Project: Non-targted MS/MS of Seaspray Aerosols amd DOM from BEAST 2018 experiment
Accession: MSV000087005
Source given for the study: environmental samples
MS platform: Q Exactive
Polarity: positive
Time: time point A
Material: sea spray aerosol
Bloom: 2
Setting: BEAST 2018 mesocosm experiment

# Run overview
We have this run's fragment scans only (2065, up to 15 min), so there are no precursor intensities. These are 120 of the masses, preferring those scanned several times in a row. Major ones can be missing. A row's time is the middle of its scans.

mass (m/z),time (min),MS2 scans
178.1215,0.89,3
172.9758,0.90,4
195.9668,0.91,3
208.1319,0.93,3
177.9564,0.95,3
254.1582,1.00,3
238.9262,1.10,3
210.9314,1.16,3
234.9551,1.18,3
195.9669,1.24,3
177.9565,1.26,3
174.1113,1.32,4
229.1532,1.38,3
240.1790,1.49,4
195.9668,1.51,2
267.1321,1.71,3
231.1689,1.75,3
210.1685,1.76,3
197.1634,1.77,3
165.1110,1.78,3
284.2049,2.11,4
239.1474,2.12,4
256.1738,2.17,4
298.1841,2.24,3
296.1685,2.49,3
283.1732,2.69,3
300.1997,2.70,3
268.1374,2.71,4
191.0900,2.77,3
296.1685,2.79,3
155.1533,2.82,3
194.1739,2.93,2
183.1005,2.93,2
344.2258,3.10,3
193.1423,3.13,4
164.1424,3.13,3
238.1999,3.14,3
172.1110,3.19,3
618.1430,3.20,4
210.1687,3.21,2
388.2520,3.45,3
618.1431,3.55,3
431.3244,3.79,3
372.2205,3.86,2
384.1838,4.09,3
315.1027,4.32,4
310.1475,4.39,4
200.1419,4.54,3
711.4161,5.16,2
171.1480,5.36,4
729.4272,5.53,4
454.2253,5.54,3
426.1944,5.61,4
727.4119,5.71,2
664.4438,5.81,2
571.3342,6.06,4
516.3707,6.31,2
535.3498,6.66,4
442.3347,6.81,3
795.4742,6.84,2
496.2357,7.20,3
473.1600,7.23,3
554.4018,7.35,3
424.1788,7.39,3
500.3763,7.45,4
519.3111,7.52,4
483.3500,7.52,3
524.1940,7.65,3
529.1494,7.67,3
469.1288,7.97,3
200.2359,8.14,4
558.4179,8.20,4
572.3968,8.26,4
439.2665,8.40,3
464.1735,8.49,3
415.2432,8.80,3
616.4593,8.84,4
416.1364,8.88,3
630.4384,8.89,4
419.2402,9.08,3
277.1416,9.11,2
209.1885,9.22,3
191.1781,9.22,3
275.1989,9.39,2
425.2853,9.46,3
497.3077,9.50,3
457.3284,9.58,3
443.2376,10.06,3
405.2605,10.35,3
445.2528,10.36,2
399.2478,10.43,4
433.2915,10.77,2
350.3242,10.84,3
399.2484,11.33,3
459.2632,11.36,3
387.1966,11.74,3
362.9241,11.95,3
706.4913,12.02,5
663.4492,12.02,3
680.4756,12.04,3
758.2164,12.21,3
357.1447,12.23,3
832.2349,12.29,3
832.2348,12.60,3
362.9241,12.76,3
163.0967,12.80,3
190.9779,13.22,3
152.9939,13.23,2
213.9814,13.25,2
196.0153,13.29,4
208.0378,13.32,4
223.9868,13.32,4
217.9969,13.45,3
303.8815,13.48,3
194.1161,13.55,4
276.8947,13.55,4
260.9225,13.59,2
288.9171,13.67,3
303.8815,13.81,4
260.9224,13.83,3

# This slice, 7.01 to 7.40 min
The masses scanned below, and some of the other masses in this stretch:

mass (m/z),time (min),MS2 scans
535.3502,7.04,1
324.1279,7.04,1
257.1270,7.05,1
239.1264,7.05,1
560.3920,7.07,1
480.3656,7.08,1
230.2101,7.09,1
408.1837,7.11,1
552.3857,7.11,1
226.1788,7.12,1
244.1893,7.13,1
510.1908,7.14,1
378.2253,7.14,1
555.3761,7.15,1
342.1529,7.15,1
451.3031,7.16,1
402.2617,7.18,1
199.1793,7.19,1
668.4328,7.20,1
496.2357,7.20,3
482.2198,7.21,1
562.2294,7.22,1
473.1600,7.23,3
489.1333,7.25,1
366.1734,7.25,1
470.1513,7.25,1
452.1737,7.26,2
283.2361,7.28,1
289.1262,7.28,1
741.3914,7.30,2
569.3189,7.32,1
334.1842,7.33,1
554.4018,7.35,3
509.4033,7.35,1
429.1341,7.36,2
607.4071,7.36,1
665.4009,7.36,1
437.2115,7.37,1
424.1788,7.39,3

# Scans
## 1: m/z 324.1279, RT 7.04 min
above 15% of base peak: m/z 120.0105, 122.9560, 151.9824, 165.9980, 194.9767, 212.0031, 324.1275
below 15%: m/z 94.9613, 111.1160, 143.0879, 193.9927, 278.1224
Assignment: Likely formula C13H25NO4S2 ([M+H]+, ion C13H26NO4S2+). Likely class: Carboxylic acids and derivatives.
Assigned peaks:
- 94.9613 CH3OS2+
- 111.1160 C8H15+
- 120.0105 C3H6NO2S+
- 122.9560 C2H3O2S2+
- 143.0879 C8H15S+
- 151.9824 C3H6NO2S2+
- 165.9980 C4H8NO2S2+
- 193.9927 C5H8NO3S2+
- 194.9767 C5H7O4S2+
- 212.0031 C5H10NO4S2+
- 278.1224 C12H24NO2S2+
- 324.1275 C13H26NO4S2+ (precursor)
Ranked candidates for C13H25NO4S2 [M+H]+:
- CCCCCCCCOC(=O)CSSCC(N)C(=O)O (in silico): 14%
- CCCCC(CC)COC(=O)CSSCC(N)C(=O)O (in silico): 5%
- none of these: 81%

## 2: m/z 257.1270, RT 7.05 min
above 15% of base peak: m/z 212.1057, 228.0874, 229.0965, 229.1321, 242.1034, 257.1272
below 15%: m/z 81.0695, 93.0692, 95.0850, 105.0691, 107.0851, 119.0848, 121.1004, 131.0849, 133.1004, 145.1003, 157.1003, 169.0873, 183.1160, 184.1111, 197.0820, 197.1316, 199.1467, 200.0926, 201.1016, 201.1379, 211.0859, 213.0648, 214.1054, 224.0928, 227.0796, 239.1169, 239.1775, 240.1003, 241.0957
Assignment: Ion formula C15H17N2O2+; adduct and structure open.
Assigned peaks:
- 81.0695 C6H9+
- 93.0692 C7H9+
- 95.0850 C7H11+
- 105.0691 C8H9+
- 107.0851 C8H11+
- 119.0848 C9H11+
- 121.1004 C9H13+
- 131.0849 C10H11+
- 133.1004 C10H13+
- 145.1003 C11H13+
- 157.1003 C12H13+
- 183.1160 C14H15+
- 184.1111 C13H14N+
- 197.0820 C13H11NO+•
- 200.0926 C12H12N2O+•
- 201.1016 C12H13N2O+
- 201.1379 C13H17N2+
- 211.0859 C13H11N2O+
- 212.1057 C14H14NO+
- 213.0648 C12H9N2O2+
- 227.0796 C13H11N2O2+
- 228.0874 C13H12N2O2+•
- 229.0965 C13H13N2O2+
- 229.1321 C14H17N2O+
- 239.1169 C15H15N2O+
- 240.1003 C15H14NO2+
- 241.0957 C14H13N2O2+
- 242.1034 C14H14N2O2+•
- 257.1272 C15H17N2O2+ (precursor)

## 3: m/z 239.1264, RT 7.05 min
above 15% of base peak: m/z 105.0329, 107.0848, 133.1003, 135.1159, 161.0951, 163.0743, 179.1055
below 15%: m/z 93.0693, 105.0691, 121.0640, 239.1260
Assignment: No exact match. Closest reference: Loliolide, CC1(C)CC(O)CC2(C)OC(=O)C=C12 ([M+H]+ 197.1172), shifted by +42.0106 (+C2H2O). Formula C13H18O4, [M+H]+. Suggests an acetyl group added. The formula is firmer than the structure.
Assigned peaks:
- 93.0693 C7H9+
- 105.0691 C8H9+
- 107.0848 C8H11+
- 121.0640 C8H9O+
- 133.1003 C10H13+
- 135.1159 C10H15+
- 161.0951 C11H13O+
- 163.0743 C10H11O2+
- 179.1055 C11H15O2+
- 239.1260 C13H19O4+ (precursor)

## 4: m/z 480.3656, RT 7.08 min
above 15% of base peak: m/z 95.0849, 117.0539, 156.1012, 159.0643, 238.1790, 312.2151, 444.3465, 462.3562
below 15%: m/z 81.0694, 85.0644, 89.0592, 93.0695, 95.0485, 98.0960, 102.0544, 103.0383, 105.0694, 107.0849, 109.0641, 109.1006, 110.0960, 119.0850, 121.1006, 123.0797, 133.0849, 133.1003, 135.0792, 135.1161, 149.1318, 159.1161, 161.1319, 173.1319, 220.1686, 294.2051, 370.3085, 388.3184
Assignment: Ion formula C28H50NO5+; adduct and structure open.
Assigned peaks:
- 81.0694 C6H9+
- 85.0644 C5H9O+
- 93.0695 C7H9+
- 95.0485 C6H7O+
- 95.0849 C7H11+
- 98.0960 C6H12N+
- 102.0544 C4H8NO2+
- 103.0383 C4H7O3+
- 105.0694 C8H9+
- 107.0849 C8H11+
- 109.0641 C7H9O+
- 109.1006 C8H13+
- 110.0960 C7H12N+
- 117.0539 C5H9O3+
- 119.0850 C9H11+
- 121.1006 C9H13+
- 123.0797 C8H11O+
- 133.1003 C10H13+
- 135.0792 C9H11O+
- 135.1161 C10H15+
- 149.1318 C11H17+
- 156.1012 C8H14NO2+
- 159.0643 C7H11O4+
- 159.1161 C12H15+
- 161.1319 C12H17+
- 173.1319 C13H17+
- 220.1686 C14H22NO+
- 238.1790 C14H24NO2+
- 294.2051 C17H28NO3+
- 312.2151 C17H30NO4+
- 370.3085 C25H40NO+
- 388.3184 C25H42NO2+
- 462.3562 C28H48NO4+

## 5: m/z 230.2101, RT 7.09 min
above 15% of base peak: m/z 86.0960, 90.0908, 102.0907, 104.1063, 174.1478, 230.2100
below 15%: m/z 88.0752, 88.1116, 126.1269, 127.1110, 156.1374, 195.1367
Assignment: Ion formula C13H28NO2+; adduct and structure open.
Assigned peaks:
- 86.0960 C5H12N+
- 88.0752 C4H10NO+
- 88.1116 C5H14N+
- 90.0908 C4H12NO+
- 102.0907 C5H12NO+
- 104.1063 C5H14NO+
- 126.1269 C8H16N+
- 127.1110 C8H15O+
- 156.1374 C9H18NO+
- 174.1478 C9H20NO2+
- 230.2100 C13H28NO2+ (precursor)

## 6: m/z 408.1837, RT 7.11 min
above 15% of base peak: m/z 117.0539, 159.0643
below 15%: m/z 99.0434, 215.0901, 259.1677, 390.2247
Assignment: Likely formula C17H26O10 ([M+NH4]+, ion C17H30NO10+).
Assigned peaks:
- 99.0434 C5H7O2+
- 117.0539 C5H9O3+
- 159.0643 C7H11O4+
- 215.0901 C10H15O5+

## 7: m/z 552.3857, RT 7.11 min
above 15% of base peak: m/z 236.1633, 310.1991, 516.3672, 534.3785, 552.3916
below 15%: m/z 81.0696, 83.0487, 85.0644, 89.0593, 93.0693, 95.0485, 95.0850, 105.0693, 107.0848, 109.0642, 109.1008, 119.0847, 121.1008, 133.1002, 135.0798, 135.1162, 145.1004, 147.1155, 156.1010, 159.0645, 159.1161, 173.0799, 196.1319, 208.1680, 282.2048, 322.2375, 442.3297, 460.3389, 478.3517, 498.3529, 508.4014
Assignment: Low-mass fragments fit 173.0799 C8H13O4+, 159.1161 C12H15+, 159.0645 C7H11O4+, 156.1010 C8H14NO2+, 147.1155 C11H15+, 145.1004 C11H13+, 135.1162 C10H15+, 135.0798 C9H11O+, 133.1002 C10H13+, 121.1008 C9H13+, 119.0847 C9H11+, 109.1008 C8H13+, 109.0642 C7H9O+, 107.0848 C8H11+, 105.0693 C8H9+, 95.0850 C7H11+, 95.0485 C6H7O+, 93.0693 C7H9+, 89.0593 C4H9O2+, 85.0644 C5H9O+, 83.0487 C5H7O+, 81.0696 C6H9+.

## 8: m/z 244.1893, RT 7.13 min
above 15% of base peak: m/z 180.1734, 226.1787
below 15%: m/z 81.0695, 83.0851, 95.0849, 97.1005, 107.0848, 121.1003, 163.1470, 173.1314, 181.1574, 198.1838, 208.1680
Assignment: Likely formula C13H25NO3 ([M+H]+, ion C13H26NO3+). Likely class: Fatty Acyls.
Assigned peaks:
- 81.0695 C6H9+
- 83.0851 C6H11+
- 95.0849 C7H11+
- 97.1005 C7H13+
- 107.0848 C8H11+
- 121.1003 C9H13+
- 163.1470 C12H19+
- 173.1314 C13H17+
- 180.1734 C12H22N+
- 181.1574 C12H21O+
- 198.1838 C12H24NO+
- 208.1680 C13H22NO+
- 226.1787 C13H24NO2+
Ranked candidates for C13H25NO3 [M+H]+:
- 13-amino-13-oxotridecanoic acid, NC(=O)CCCCCCCCCCCC(=O)O (in silico): 21%
- none of these: 79%

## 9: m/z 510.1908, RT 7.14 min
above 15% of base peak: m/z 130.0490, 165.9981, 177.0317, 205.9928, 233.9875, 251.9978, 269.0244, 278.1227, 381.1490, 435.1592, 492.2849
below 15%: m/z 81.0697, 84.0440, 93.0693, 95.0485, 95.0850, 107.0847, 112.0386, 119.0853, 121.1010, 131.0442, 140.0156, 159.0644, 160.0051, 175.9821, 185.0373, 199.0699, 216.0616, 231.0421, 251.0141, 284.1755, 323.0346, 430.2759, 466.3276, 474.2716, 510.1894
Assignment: Likely formula C20H35N3O8S2 ([M+H]+, ion C20H36N3O8S2+).
Assigned peaks:
- 81.0697 C6H9+
- 84.0440 C4H6NO+
- 93.0693 C7H9+
- 95.0485 C6H7O+
- 95.0850 C7H11+
- 107.0847 C8H11+
- 112.0386 C5H6NO2+
- 119.0853 C9H11+
- 121.1010 C9H13+
- 130.0490 C5H8NO3+
- 131.0442 C4H7N2O3+
- 140.0156 C6H6NOS+
- 159.0644 C7H11O4+
- 160.0051 C5H6NO3S+
- 165.9981 C4H8NO2S2+
- 199.0699 C8H11N2O4+
- 205.9928 C6H8NO3S2+
- 216.0616 C8H14N3S2+
- 233.9875 C7H8NO4S2+
- 251.9978 C7H10NO5S2+
- 278.1227 C12H24NO2S2+
- 323.0346 C10H15N2O6S2+
- 381.1490 C15H29N2O5S2+
- 435.1592 C18H31N2O6S2+
- 510.1894 C20H36N3O8S2+ (precursor)

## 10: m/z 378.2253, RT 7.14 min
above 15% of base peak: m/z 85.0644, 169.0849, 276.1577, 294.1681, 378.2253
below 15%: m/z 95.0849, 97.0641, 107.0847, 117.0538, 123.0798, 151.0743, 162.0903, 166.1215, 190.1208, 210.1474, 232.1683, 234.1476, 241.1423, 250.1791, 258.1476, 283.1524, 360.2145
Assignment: Ion formula C21H32NO5+; adduct and structure open.
Assigned peaks:
- 85.0644 C5H9O+
- 95.0849 C7H11+
- 97.0641 C6H9O+
- 107.0847 C8H11+
- 117.0538 C5H9O3+
- 123.0798 C8H11O+
- 151.0743 C9H11O2+
- 162.0903 C10H12NO+
- 166.1215 C10H16NO+
- 169.0849 C9H13O3+
- 190.1208 C12H16NO+
- 210.1474 C12H20NO2+
- 232.1683 C15H22NO+
- 234.1476 C14H20NO2+
- 241.1423 C13H21O4+
- 250.1791 C15H24NO2+
- 258.1476 C16H20NO2+
- 276.1577 C16H22NO3+
- 283.1524 C15H23O5+
- 294.1681 C16H24NO4+
- 360.2145 C21H30NO4+
- 378.2253 C21H32NO5+ (precursor)

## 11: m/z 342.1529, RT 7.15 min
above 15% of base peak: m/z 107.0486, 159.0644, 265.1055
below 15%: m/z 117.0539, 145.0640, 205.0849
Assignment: Likely formula C16H20O7 ([M+NH4]+, ion C16H24NO7+).
Assigned peaks:
- 107.0486 C7H7O+
- 117.0539 C5H9O3+
- 145.0640 C10H9O+
- 159.0644 C7H11O4+
- 205.0849 C12H13O3+
- 265.1055 C14H17O5+
Ranked candidates for C16H20O7 [M+NH4]+:
- 1,3-diacetyloxypropan-2-yl 3-(4-hydroxyphenyl)propanoate, CC(=O)OCC(COC(C)=O)OC(=O)CCc1ccc(O)cc1: 11%
- none of these: 89%

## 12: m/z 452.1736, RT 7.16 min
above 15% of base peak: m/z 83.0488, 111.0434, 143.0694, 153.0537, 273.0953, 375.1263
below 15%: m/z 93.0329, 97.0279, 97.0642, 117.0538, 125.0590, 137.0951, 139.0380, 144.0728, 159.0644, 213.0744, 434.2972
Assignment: Likely formula C18H26O12 ([M+NH4]+, ion C18H30NO12+).
Assigned peaks:
- 83.0488 C5H7O+
- 93.0329 C6H5O+
- 97.0279 C5H5O2+
- 97.0642 C6H9O+
- 111.0434 C6H7O2+
- 117.0538 C5H9O3+
- 125.0590 C7H9O2+
- 137.0951 C9H13O+
- 139.0380 C7H7O3+
- 143.0694 C7H11O3+
- 153.0537 C8H9O3+
- 159.0644 C7H11O4+
- 213.0744 C10H13O5+
- 273.0953 C12H17O7+
- 375.1263 C16H23O10+
Ranked candidates for C18H26O12 [M+NH4]+:
- [(2S,3R,4R,5R)-2,3,4,5,6-pentaacetyloxyhexyl] acetate, CC(=O)OCC(OC(C)=O)C(OC(C)=O)C(OC(C)=O)C(COC(C)=O)OC(C)=O: 28%
- [2,3,4-triacetyloxy-2,3-bis(acetyloxymethyl)butyl] acetate, CC(=O)OCC(COC(C)=O)(OC(C)=O)C(COC(C)=O)(COC(C)=O)OC(C)=O: 7%
- none of these: 65%

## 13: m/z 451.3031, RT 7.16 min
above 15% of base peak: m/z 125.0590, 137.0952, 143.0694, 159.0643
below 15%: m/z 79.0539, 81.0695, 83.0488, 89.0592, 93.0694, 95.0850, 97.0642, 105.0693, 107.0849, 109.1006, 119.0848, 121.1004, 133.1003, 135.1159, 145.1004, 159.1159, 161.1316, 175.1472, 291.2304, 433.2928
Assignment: Ion formula C26H43O6+; adduct and structure open.
Assigned peaks:
- 79.0539 C6H7+
- 81.0695 C6H9+
- 83.0488 C5H7O+
- 93.0694 C7H9+
- 95.0850 C7H11+
- 97.0642 C6H9O+
- 105.0693 C8H9+
- 107.0849 C8H11+
- 109.1006 C8H13+
- 119.0848 C9H11+
- 121.1004 C9H13+
- 125.0590 C7H9O2+
- 133.1003 C10H13+
- 135.1159 C10H15+
- 137.0952 C9H13O+
- 143.0694 C7H11O3+
- 145.1004 C11H13+
- 159.0643 C7H11O4+
- 159.1159 C12H15+
- 161.1316 C12H17+
- 175.1472 C13H19+
- 291.2304 C19H31O2+
- 433.2928 C26H41O5+

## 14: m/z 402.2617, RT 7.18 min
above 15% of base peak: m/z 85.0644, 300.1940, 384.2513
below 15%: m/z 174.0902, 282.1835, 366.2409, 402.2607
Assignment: Likely formula C24H35NO4 ([M+H]+, ion C24H36NO4+).
Assigned peaks:
- 85.0644 C5H9O+
- 174.0902 C11H12NO+
- 282.1835 C19H24NO+
- 300.1940 C19H26NO2+
- 366.2409 C24H32NO2+
- 384.2513 C24H34NO3+
- 402.2607 C24H36NO4+ (precursor)

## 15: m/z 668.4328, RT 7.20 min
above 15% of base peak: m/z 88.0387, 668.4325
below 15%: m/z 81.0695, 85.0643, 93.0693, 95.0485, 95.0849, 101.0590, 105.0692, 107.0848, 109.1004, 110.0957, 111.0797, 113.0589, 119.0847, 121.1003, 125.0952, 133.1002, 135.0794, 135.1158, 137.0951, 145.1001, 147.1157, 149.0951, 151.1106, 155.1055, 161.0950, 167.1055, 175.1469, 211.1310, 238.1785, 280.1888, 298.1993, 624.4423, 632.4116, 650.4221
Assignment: Ion formula C36H62NO10+; adduct and structure open.
Assigned peaks:
- 81.0695 C6H9+
- 85.0643 C5H9O+
- 88.0387 C3H6NO2+
- 93.0693 C7H9+
- 95.0485 C6H7O+
- 95.0849 C7H11+
- 101.0590 C5H9O2+
- 105.0692 C8H9+
- 107.0848 C8H11+
- 109.1004 C8H13+
- 110.0957 C7H12N+
- 111.0797 C7H11O+
- 113.0589 C6H9O2+
- 119.0847 C9H11+
- 121.1003 C9H13+
- 125.0952 C8H13O+
- 133.1002 C10H13+
- 135.0794 C9H11O+
- 135.1158 C10H15+
- 137.0951 C9H13O+
- 145.1001 C11H13+
- 147.1157 C11H15+
- 149.0951 C10H13O+
- 151.1106 C10H15O+
- 155.1055 C9H15O2+
- 161.0950 C11H13O+
- 167.1055 C10H15O2+
- 175.1469 C13H19+
- 211.1310 C12H19O3+
- 238.1785 C14H24NO2+
- 280.1888 C16H26NO3+
- 298.1993 C16H28NO4+
- 624.4423 C35H62NO8+
- 632.4116 C36H58NO8+
- 650.4221 C36H60NO9+
- 668.4325 C36H62NO10+ (precursor)

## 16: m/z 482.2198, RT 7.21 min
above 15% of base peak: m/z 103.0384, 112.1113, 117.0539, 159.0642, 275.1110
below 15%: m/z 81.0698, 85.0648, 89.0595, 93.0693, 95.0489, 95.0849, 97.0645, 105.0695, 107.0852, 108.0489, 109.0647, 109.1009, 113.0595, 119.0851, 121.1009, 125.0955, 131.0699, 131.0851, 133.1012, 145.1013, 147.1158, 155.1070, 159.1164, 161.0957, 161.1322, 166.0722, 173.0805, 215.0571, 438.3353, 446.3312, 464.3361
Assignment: Low-mass fragments fit 159.0642 C7H11O4+, 147.1158 C11H15+, 131.0851 C10H11+, 131.0699 C6H11O3+, 125.0955 C8H13O+, 121.1009 C9H13+, 119.0851 C9H11+, 117.0539 C5H9O3+, 113.0595 C6H9O2+, 112.1113 C7H14N+, 109.1009 C8H13+, 107.0852 C8H11+, 105.0695 C8H9+, 103.0384 C4H7O3+, 97.0645 C6H9O+, 95.0849 C7H11+, 95.0489 C6H7O+, 93.0693 C7H9+, 89.0595 C4H9O2+, 85.0648 C5H9O+, 81.0698 C6H9+.

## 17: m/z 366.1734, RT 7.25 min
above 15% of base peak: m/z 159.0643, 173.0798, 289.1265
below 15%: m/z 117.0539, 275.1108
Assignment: Likely formula C15H24O9 ([M+NH4]+, ion C15H28NO9+).
Assigned peaks:
- 117.0539 C5H9O3+
- 159.0643 C7H11O4+
- 173.0798 C8H13O4+
- 275.1108 C12H19O7+
- 289.1265 C13H21O7+

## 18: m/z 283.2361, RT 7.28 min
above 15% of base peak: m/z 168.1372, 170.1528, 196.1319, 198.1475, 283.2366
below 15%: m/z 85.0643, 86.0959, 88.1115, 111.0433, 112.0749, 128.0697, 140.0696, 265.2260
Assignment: Ion formula C16H31N2O2+; adduct and structure open.
Assigned peaks:
- 85.0643 C5H9O+
- 86.0959 C5H12N+
- 88.1115 C5H14N+
- 111.0433 C6H7O2+
- 112.0749 C6H10NO+
- 128.0697 C6H10NO2+
- 140.0696 C7H10NO2+
- 168.1372 C10H18NO+
- 170.1528 C10H20NO+
- 196.1319 C11H18NO2+
- 198.1475 C11H20NO2+
- 265.2260 C16H29N2O+
- 283.2366 C16H31N2O2+ (precursor)

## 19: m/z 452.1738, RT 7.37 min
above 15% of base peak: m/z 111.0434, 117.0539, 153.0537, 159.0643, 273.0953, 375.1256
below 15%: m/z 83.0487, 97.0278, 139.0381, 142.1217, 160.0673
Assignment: Likely formula C18H26O12 ([M+NH4]+, ion C18H30NO12+).
Assigned peaks:
- 83.0487 C5H7O+
- 97.0278 C5H5O2+
- 111.0434 C6H7O2+
- 117.0539 C5H9O3+
- 139.0381 C7H7O3+
- 153.0537 C8H9O3+
- 159.0643 C7H11O4+
- 273.0953 C12H17O7+
- 375.1256 C16H23O10+
Ranked candidates for C18H26O12 [M+NH4]+:
- [(2S,3R,4R,5R)-2,3,4,5,6-pentaacetyloxyhexyl] acetate, CC(=O)OCC(OC(C)=O)C(OC(C)=O)C(OC(C)=O)C(COC(C)=O)OC(C)=O: 28%
- [2,3,4-triacetyloxy-2,3-bis(acetyloxymethyl)butyl] acetate, CC(=O)OCC(COC(C)=O)(OC(C)=O)C(COC(C)=O)(COC(C)=O)OC(C)=O: 7%
- none of these: 65%

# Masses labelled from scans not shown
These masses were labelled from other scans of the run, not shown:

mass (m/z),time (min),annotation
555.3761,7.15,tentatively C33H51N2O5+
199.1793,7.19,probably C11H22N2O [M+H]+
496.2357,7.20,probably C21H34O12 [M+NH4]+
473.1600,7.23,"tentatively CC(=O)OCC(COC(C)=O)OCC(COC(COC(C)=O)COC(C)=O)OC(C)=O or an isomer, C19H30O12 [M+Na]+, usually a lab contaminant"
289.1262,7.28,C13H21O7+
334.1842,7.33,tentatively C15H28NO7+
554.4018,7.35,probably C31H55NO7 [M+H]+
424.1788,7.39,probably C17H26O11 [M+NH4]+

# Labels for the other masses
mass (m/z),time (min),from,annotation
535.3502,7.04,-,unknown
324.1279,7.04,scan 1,probably C13H25NO4S2 [M+H]+
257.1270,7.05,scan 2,C15H17N2O2+
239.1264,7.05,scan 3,probably C13H18O4 [M+H]+
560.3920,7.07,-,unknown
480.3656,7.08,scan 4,C28H50NO5+
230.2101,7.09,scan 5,C13H28NO2+
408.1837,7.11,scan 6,probably C17H26O10 [M+NH4]+
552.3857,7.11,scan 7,unknown
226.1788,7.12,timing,probably [M+H-H2O]+ of the molecule that gives 244.1893 (C13H25NO3)
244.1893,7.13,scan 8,probably C13H25NO3 [M+H]+
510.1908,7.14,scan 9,probably C20H35N3O8S2 [M+H]+
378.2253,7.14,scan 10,C21H32NO5+
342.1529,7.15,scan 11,probably C16H20O7 [M+NH4]+
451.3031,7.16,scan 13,C26H43O6+
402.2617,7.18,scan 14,probably C24H35NO4 [M+H]+
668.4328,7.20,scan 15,C36H62NO10+
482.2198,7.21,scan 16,unknown
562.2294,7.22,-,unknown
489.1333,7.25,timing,"probably [M+K]+ of the molecule that gives 473.1600 (C19H30O12), usually a lab contaminant"
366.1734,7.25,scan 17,probably C15H24O9 [M+NH4]+
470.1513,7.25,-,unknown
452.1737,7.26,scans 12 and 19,probably C18H26O12 [M+NH4]+
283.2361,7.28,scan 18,C16H31N2O2+
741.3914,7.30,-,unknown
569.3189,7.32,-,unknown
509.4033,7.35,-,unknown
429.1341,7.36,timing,probably [M+Na]+ of the molecule that gives 424.1788 (C17H26O11)
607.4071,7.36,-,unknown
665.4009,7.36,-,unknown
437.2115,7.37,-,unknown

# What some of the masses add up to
- At 7.13 min, 2 masses probably come from one molecule, C13H25NO3: 244.1893 [M+H]+ and 226.1788 [M+H-H2O]+.
- At 7.23 min, 2 masses probably come from one molecule, tentatively CC(=O)OCC(COC(C)=O)OCC(COC(COC(C)=O)COC(C)=O)OC(C)=O or an isomer (C19H30O12), usually a lab contaminant: 473.1600 [M+Na]+ and 489.1333 [M+K]+.
- At 7.39 min, 2 masses probably come from one molecule, C17H26O11: 424.1788 [M+NH4]+ and 429.1341 [M+Na]+.